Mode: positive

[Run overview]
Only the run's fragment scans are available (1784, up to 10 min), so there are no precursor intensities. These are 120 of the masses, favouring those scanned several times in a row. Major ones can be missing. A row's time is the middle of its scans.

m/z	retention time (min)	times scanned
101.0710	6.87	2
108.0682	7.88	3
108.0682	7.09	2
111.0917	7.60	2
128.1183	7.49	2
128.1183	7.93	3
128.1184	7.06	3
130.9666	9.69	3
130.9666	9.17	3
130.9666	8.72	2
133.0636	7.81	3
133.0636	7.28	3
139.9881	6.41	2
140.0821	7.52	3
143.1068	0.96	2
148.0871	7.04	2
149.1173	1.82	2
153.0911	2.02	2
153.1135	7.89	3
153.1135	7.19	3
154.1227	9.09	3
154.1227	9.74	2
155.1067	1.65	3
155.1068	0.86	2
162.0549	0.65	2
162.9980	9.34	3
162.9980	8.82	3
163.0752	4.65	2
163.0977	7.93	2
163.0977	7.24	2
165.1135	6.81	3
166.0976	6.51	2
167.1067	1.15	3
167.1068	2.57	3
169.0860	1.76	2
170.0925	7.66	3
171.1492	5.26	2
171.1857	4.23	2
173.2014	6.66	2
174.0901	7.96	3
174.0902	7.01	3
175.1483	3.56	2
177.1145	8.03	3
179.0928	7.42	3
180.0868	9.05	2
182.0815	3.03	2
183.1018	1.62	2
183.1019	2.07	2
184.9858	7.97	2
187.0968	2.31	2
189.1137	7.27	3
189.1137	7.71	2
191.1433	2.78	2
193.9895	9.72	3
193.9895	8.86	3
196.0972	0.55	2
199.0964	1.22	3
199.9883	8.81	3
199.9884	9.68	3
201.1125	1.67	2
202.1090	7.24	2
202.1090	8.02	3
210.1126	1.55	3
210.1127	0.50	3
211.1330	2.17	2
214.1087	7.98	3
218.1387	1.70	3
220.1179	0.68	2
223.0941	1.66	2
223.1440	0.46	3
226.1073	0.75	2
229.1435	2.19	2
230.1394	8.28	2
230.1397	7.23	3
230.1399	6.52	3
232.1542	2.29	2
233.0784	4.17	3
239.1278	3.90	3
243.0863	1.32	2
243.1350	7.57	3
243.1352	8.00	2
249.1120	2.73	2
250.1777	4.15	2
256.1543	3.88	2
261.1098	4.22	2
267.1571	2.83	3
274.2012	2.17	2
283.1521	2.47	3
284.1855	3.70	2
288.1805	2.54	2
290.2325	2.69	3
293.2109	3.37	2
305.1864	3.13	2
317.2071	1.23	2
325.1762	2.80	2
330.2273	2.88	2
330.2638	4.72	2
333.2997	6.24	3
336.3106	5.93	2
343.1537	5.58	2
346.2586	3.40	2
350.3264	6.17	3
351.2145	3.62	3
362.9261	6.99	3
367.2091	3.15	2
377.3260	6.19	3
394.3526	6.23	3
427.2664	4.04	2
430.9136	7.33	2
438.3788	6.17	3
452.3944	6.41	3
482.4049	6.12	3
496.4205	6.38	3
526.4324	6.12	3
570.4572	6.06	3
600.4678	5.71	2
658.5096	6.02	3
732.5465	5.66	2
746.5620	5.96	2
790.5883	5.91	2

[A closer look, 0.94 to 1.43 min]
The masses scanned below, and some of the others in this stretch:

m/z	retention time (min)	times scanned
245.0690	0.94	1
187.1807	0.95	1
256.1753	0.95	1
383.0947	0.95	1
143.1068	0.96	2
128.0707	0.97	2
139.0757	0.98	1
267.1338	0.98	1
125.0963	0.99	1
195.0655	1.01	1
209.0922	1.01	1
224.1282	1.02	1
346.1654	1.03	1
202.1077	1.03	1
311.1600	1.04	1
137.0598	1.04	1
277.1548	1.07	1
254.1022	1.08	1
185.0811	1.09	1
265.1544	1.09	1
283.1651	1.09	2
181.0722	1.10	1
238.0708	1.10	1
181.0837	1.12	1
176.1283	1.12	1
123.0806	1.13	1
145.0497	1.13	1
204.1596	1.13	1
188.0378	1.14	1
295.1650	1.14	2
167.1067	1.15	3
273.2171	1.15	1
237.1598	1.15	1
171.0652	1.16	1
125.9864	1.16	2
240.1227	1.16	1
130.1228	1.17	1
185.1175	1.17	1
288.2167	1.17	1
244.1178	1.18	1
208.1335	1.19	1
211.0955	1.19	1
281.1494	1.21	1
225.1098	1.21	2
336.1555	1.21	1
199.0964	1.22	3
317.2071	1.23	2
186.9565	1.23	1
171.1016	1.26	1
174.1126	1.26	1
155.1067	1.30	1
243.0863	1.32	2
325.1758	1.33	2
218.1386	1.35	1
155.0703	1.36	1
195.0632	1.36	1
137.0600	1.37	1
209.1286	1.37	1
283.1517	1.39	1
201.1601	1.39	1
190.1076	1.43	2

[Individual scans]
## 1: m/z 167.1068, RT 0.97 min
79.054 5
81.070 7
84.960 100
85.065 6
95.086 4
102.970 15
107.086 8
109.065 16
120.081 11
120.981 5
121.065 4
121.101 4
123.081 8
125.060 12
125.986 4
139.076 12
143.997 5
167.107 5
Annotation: Losses from the precursor: C2H4 to 139.076, C3H6 to 125.060. Low-mass fragments fit 139.076 C8H11O2+, 125.060 C7H9O2+, 123.081 C8H11O+, 120.081 C8H10N+, 109.065 C7H9O+, 107.086 C8H11+, 85.065 C5H9O+, 81.070 C6H9+, 79.054 C6H7+.

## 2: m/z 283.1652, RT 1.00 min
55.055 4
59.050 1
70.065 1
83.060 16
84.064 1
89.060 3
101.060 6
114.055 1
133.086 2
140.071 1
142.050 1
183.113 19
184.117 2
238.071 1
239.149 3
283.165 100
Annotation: Best ion formula, uncertain: C14H23N2O4+. This ion alone may not settle the call. (p = 0.80).
Annotated peaks:
55.055 C4H7+
83.060 C4H7N2+
101.060 C5H9O2+
142.050 C6H8NO3+
183.113 C9H15N2O2+
283.165 precursor

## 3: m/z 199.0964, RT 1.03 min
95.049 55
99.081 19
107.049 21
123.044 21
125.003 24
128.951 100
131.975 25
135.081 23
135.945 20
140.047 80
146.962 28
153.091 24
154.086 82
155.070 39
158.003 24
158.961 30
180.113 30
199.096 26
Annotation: Ion C10H15O4+, likely [M+H]+ of C10H14O4; structure open.

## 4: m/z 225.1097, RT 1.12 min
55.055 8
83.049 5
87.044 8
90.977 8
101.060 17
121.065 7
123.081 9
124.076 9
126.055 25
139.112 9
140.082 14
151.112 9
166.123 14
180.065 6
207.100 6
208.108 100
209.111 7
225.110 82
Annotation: Best ion formula, uncertain: C10H18NaO4+. (p = 0.56).
Annotated peaks:
55.055 C4H7+
83.049 C5H7O+
87.044 C4H7O2+
101.060 C5H9O2+
121.065 C8H9O+
123.081 C8H11O+
139.112 C9H15O+
151.112 C10H15O+
207.100 C10H16NaO3+
225.110 precursor

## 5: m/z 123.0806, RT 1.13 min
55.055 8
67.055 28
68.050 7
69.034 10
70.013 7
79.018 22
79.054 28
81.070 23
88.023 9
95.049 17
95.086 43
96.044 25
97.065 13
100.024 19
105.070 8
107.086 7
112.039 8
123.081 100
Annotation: Ion C8H11O+, likely [M+H]+ of C8H10O; structure open. (p = 0.81).
Annotated peaks:
55.055 C4H7+
67.055 C5H7+
69.034 C4H5O+
79.018 C5H3O+
79.054 C6H7+
81.070 C6H9+
95.049 C6H7O+
95.086 C7H11+
97.065 C6H9O+
105.070 C8H9+
123.081 precursor
Candidates for C8H10O [M+H]+, with the chance of each:
1-Phenylethanol, CC(O)c1ccccc1: 0.12
2-Phenylethanol, OCCc1ccccc1: 0.05
2-Methylbenzyl alcohol, Cc1ccccc1CO: 0.05
other: 0.78

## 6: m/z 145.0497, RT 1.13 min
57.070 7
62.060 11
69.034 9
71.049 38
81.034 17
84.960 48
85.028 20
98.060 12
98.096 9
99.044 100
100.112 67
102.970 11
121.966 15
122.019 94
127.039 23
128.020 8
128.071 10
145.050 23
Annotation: The ion is C6H9O4+. Much of the strong signal is not assigned to this ion.

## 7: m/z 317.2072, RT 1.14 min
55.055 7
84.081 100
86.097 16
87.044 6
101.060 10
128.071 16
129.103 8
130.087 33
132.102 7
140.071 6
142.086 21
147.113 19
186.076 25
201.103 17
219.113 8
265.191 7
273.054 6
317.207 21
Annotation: Ion C15H29N2O5+, likely [M+H]+ of C15H28N2O5; structure open. (p = 0.77). Likely class: Carboxylic acids and derivatives.
Annotated peaks:
55.055 C4H7+
84.081 C5H10N+
86.097 C5H12N+
87.044 C4H7O2+
101.060 C5H9O2+
128.071 C6H10NO2+
129.103 C6H13N2O+
130.087 C6H12NO2+
132.102 C6H14NO2+
140.071 C7H10NO2+
142.086 C7H12NO2+
147.113 C6H15N2O2+
186.076 C8H12NO4+
201.103 C12H13N2O+
219.113 C12H15N2O2+
317.207 precursor
Candidates for C15H28N2O5 [M+H]+, with the chance of each:
9-[[(5S)-5-amino-5-carboxypentyl]amino]-9-oxononanoic acid, NC(CCCCNC(=O)CCCCCCCC(=O)O)C(=O)O: 0.13
9-[[(1S)-5-amino-1-carboxypentyl]amino]-9-oxononanoic acid, NCCCCC(NC(=O)CCCCCCCC(=O)O)C(=O)O (in silico): 0.04
other: 0.83

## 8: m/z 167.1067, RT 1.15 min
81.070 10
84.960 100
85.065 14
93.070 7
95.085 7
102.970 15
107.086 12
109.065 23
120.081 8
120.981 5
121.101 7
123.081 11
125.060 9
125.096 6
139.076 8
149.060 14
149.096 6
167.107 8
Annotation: Ion C10H15O2+, likely [M+H]+ of C10H14O2; structure open. Much of the strong signal is not assigned to this ion.

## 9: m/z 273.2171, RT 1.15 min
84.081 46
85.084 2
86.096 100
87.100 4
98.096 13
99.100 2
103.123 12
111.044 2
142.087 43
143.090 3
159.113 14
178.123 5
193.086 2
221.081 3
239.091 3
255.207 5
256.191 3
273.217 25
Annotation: Ion C14H29N2O3+, likely [M+H]+ of C14H28N2O3; structure open. (p = 0.89).
Annotated peaks:
84.081 C5H10N+
86.096 C5H12N+
98.096 C6H12N+
103.123 C5H15N2+
142.087 C7H12NO2+
159.113 C7H15N2O2+
178.123 C11H16NO+
255.207 C14H27N2O2+
273.217 precursor

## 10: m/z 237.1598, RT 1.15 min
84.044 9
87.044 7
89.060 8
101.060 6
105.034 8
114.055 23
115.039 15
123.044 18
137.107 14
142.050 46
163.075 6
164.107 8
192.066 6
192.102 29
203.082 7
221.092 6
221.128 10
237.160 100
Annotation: Best ion formula, uncertain: C13H21N2O2+. This scan alone may not settle the call. (p = 0.81).
Annotated peaks:
84.044 C4H6NO+
87.044 C4H7O2+
101.060 C5H9O2+
105.034 C7H5O+
114.055 C5H8NO2+
123.044 C7H7O2+
137.107 C8H13N2+
163.075 C10H11O2+
164.107 C10H14NO+
192.102 C11H14NO2+
221.128 C12H17N2O2+
237.160 precursor

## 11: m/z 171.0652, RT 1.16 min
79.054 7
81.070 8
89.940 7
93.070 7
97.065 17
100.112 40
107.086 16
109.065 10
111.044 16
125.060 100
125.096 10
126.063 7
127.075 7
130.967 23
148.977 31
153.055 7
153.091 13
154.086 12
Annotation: Ion C8H11O4+, likely [M+H]+ of C8H10O4; structure open.

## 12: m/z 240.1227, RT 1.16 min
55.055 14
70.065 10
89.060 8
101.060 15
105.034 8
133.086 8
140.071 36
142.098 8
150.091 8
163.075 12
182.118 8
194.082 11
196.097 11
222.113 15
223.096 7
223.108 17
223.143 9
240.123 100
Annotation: Best ion formula, uncertain: C12H18NO4+. (p = 0.81).
Annotated peaks:
55.055 C4H7+
70.065 C4H8N+
89.060 C4H9O2+
101.060 C5H9O2+
105.034 C7H5O+
133.086 C6H13O3+
140.071 C7H10NO2+
150.091 C9H12NO+
163.075 C10H11O2+
182.118 C10H16NO2+
194.082 C10H12NO3+
196.097 C10H14NO3+
222.113 C12H16NO3+
223.096 C12H15O4+
240.123 precursor

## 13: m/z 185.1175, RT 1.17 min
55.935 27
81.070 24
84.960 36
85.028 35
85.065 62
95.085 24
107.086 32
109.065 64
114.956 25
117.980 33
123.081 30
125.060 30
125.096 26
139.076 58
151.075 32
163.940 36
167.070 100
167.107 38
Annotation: Ion C10H17O3+, likely [M+H]+ of C10H16O3; structure open. (p = 0.87).
Annotated peaks:
81.070 C6H9+
85.028 C4H5O2+
85.065 C5H9O+
95.085 C7H11+
107.086 C8H11+
109.065 C7H9O+
123.081 C8H11O+
125.060 C7H9O2+
125.096 C8H13O+
139.076 C8H11O2+
151.075 C9H11O2+
167.107 C10H15O2+

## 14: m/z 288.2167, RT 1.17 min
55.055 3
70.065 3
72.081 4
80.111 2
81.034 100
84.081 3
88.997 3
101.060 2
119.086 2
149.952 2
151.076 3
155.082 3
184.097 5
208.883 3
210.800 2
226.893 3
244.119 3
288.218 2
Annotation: Best ion formula, uncertain: C15H30NO4+. (p = 0.52).
Annotated peaks:
72.081 C4H10N+
81.034 C5H5O+
288.218 precursor

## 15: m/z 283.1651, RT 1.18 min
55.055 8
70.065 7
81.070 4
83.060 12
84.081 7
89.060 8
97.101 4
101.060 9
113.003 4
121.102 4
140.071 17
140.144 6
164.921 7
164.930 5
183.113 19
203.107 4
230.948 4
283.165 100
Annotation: Ion C14H23N2O4+, likely [M+H]+ of C14H22N2O4; structure open. This scan alone may not settle the call. (p = 0.79).
Annotated peaks:
55.055 C4H7+
70.065 C4H8N+
81.070 C6H9+
83.060 C4H7N2+
84.081 C5H10N+
97.101 C7H13+
101.060 C5H9O2+
121.102 C9H13+
140.071 C7H10NO2+
140.144 C9H18N+
183.113 C9H15N2O2+
203.107 C13H15O2+
283.165 precursor

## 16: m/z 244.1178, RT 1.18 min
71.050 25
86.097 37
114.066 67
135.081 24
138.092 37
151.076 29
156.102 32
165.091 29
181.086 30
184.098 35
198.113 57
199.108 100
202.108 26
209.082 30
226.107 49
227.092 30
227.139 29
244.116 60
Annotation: Ion C11H18NO5+, likely [M+H]+ of C11H17NO5; structure open. (p = 0.87). Likely class: Carboxylic acids and derivatives.
Annotated peaks:
71.050 C4H7O+
86.097 C5H12N+
135.081 C9H11O+
138.092 C8H12NO+
151.076 C9H11O2+
156.102 C8H14NO2+
165.091 C10H13O2+
181.086 C10H13O3+
184.098 C9H14NO3+
198.113 C10H16NO3+
202.108 C9H16NO4+
209.082 C11H13O4+
226.107 C11H16NO4+
227.092 C11H15O5+
244.116 precursor
Candidates for C11H17NO5 [M+H]+, with the chance of each:
CC(C)C(NC(=O)CC=CCC(=O)O)C(=O)O (in silico): 0.14
other: 0.86

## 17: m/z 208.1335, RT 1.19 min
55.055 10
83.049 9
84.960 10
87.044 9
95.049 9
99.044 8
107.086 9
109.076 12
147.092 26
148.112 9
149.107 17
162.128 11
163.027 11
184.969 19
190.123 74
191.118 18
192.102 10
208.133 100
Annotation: The ion is C12H18NO2+. (p = 0.99).
Annotated peaks:
55.055 C4H7+
83.049 C5H7O+
87.044 C4H7O2+
95.049 C6H7O+
99.044 C5H7O2+
107.086 C8H11+
148.112 C10H14N+
162.128 C11H16N+
190.123 C12H16NO+
192.102 C11H14NO2+
208.133 precursor

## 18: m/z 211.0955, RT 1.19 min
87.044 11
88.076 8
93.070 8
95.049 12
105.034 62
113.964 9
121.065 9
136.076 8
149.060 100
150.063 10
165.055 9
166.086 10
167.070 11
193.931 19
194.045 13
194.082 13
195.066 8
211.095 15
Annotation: Ion C11H15O4+, likely [M+H]+ of C11H14O4; structure open. This scan alone may not settle the call. (p = 0.76).
Annotated peaks:
87.044 C4H7O2+
93.070 C7H9+
95.049 C6H7O+
105.034 C7H5O+
121.065 C8H9O+
149.060 C9H9O2+
165.055 C9H9O3+
167.070 C9H11O3+
195.066 C10H11O4+
211.095 precursor
Candidates for C11H14O4 [M+H]+, with the chance of each:
2-(2-Hydroxyethoxy)ethyl benzoate, O=C(OCCOCCO)c1ccccc1: 0.31
other: 0.69

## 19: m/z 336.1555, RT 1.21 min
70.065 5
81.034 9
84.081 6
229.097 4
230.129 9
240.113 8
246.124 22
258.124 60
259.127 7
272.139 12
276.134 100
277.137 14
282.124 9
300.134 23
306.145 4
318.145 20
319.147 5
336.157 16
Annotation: Ion C16H22N3O5+, likely [M+H]+ of C16H21N3O5; structure open. (p = 0.93).
Annotated peaks:
70.065 C4H8N+
81.034 C5H5O+
84.081 C5H10N+
229.097 C13H13N2O2+
230.129 C13H16N3O+
240.113 C14H14N3O+
246.124 C13H16N3O2+
258.124 C14H16N3O2+
272.139 C15H18N3O2+
276.134 C14H18N3O3+
282.124 C16H16N3O2+
300.134 C16H18N3O3+
306.145 C15H20N3O4+
318.145 C16H20N3O4+
336.157 precursor

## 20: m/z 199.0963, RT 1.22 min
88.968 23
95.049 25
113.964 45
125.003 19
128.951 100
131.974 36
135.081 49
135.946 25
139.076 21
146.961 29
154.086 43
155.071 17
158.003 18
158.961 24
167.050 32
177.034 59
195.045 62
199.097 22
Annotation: Ion C10H15O4+, likely [M+H]+ of C10H14O4; structure open. Much of the strong signal is not assigned to this ion.

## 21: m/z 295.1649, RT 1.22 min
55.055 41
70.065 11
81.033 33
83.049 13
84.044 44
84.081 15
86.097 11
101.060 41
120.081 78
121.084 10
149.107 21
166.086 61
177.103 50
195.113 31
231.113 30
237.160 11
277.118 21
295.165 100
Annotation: Ion C15H23N2O4+, likely [M+H]+ of C15H22N2O4; structure open. (p = 0.82). Likely class: Carboxylic acids and derivatives. This scan alone may not settle the call.
Annotated peaks:
55.055 C4H7+
70.065 C4H8N+
81.033 C5H5O+
83.049 C5H7O+
84.044 C4H6NO+
84.081 C5H10N+
86.097 C5H12N+
101.060 C5H9O2+
120.081 C8H10N+
149.107 C9H13N2+
166.086 C9H12NO2+
177.103 C10H13N2O+
195.113 C10H15N2O2+
231.113 C13H15N2O2+
237.160 C13H21N2O2+
295.165 precursor
Candidates for C15H22N2O4 [M+H]+, with the chance of each:
H-Leu-Tyr-OH, CC(C)CC(N)C(=O)NC(Cc1ccc(O)cc1)C(=O)O: 0.14
Ile-Tyr, CCC(C)C(N)C(=O)NC(Cc1ccc(O)cc1)C(=O)O: 0.08
other: 0.78

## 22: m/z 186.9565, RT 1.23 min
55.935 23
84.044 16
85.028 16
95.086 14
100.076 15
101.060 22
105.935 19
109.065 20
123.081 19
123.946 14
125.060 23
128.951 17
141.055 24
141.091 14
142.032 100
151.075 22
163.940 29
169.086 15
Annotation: Reads as inorganic or metal-containing ion. (p = 0.80)

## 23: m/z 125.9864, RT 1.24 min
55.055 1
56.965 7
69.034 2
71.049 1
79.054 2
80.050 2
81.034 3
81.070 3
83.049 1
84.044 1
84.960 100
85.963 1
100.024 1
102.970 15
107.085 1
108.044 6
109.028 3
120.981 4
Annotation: Reads as calcium adduct ion (CaC3H4NO2+). (p = 0.65)

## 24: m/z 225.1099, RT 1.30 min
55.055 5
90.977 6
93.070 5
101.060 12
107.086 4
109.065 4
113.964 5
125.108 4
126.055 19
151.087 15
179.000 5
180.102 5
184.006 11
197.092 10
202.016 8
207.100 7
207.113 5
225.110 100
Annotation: Losses from the precursor: H2O to 207.100. Low-mass fragments fit 151.087 C8H11N2O+, 101.060 C5H9O2+, 55.055 C4H7+. Formula candidates: C8H13N6O2+, score 0.18.

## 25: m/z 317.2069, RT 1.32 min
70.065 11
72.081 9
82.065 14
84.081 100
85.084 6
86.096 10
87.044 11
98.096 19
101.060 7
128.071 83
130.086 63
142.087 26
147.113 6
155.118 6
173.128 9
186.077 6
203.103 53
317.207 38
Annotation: Ion C15H29N2O5+, likely [M+H]+ of C15H28N2O5; structure open. (p = 0.86). Likely class: Carboxylic acids and derivatives.
Annotated peaks:
70.065 C4H8N+
72.081 C4H10N+
82.065 C5H8N+
84.081 C5H10N+
86.096 C5H12N+
87.044 C4H7O2+
98.096 C6H12N+
101.060 C5H9O2+
128.071 C6H10NO2+
130.086 C6H12NO2+
142.087 C7H12NO2+
147.113 C6H15N2O2+
155.118 C8H15N2O+
173.128 C8H17N2O2+
186.077 C8H12NO4+
203.103 C8H15N2O4+
317.207 precursor

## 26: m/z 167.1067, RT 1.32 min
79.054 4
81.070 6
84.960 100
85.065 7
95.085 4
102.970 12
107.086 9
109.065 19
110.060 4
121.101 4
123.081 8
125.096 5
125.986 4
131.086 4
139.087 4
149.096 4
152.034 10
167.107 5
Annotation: Comes out with scan 13, and the two masses fit one molecule, C10H16O3, as [M+H]+ there and [M+H-H2O]+ here. That would make the ion C10H15O2+.

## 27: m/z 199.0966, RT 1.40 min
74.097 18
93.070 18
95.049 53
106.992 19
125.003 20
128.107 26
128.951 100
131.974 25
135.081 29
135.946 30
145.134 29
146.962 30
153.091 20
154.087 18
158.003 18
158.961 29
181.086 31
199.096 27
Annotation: Losses from the precursor: H2O to 181.086, CH2O2 to 153.091, CH2O2 + H2O to 135.081. Low-mass fragments fit 154.087 C8H12NO2+, 153.091 C9H13O2+, 135.081 C9H11O+, 95.049 C6H7O+, 93.070 C7H9+.

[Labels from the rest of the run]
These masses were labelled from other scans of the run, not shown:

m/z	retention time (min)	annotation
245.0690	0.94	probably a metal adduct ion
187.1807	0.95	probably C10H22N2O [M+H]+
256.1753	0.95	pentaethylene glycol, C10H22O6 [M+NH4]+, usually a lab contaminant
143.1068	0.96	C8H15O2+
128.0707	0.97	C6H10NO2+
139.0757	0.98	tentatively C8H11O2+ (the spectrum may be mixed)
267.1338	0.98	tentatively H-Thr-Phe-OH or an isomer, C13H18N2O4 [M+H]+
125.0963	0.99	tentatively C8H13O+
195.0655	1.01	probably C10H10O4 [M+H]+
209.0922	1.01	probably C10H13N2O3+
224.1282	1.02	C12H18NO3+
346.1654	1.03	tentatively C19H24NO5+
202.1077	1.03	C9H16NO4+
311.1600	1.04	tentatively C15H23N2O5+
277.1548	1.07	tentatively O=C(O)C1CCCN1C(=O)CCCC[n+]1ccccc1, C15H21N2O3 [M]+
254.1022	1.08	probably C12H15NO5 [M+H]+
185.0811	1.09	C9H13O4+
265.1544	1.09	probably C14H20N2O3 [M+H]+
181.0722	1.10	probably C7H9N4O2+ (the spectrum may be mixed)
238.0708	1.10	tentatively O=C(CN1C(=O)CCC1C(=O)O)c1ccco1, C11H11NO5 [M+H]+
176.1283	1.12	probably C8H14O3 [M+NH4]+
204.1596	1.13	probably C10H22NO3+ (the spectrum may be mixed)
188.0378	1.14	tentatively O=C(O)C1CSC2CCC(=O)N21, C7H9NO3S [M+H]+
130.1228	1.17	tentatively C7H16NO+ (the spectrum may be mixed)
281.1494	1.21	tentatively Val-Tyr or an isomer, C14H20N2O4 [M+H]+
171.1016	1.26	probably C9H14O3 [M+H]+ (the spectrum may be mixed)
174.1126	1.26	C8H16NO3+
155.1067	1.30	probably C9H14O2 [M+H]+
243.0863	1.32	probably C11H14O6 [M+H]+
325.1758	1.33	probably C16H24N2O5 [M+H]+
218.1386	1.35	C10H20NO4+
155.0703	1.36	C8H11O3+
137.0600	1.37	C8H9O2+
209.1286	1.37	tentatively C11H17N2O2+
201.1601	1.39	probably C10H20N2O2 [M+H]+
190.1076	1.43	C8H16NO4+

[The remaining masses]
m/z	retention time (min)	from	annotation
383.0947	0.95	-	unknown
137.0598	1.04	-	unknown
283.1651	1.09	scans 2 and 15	probably C14H22N2O4 [M+H]+
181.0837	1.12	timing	probably [M+Na]+ of the molecule that gives 176.1283 (C8H14O3)
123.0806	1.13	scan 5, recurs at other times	probably C8H10O [M+H]+ (perhaps background, or a peak's tail)
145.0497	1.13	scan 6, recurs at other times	probably C6H9O4+ (the spectrum may be mixed) (perhaps background, or a peak's tail)
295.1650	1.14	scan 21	probably C15H22N2O4 [M+H]+
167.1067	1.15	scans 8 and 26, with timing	probably [M+H-H2O]+ of the molecule that gives 185.1175 (C10H16O3)
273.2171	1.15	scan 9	probably C14H28N2O3 [M+H]+
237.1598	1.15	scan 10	tentatively C13H21N2O2+
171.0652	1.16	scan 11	probably C8H10O4 [M+H]+
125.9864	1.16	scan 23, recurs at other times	probably a calcium adduct ion (perhaps background, or a peak's tail)
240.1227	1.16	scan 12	tentatively C12H18NO4+
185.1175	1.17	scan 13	probably C10H16O3 [M+H]+
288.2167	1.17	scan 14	tentatively C15H30NO4+
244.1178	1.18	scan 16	probably C11H17NO5 [M+H]+
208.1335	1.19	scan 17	C12H18NO2+
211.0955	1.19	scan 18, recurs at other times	probably C11H14O4 [M+H]+ (perhaps background, or a peak's tail)
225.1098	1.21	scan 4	tentatively C10H18NaO4+
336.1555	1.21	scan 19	probably C16H21N3O5 [M+H]+
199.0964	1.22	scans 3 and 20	probably C10H14O4 [M+H]+
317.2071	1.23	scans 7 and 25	probably C15H28N2O5 [M+H]+
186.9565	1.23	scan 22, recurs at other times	probably an inorganic or metal-containing ion (perhaps background, or a peak's tail)
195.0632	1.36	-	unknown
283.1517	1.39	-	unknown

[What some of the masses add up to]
- At 1.12 min, 2 masses probably come from one molecule, C8H14O3: 176.1283 [M+NH4]+ and 181.0837 [M+Na]+.
- At 1.17 min, 2 masses probably come from one molecule, C10H16O3: 185.1175 [M+H]+ and 167.1067 [M+H-H2O]+.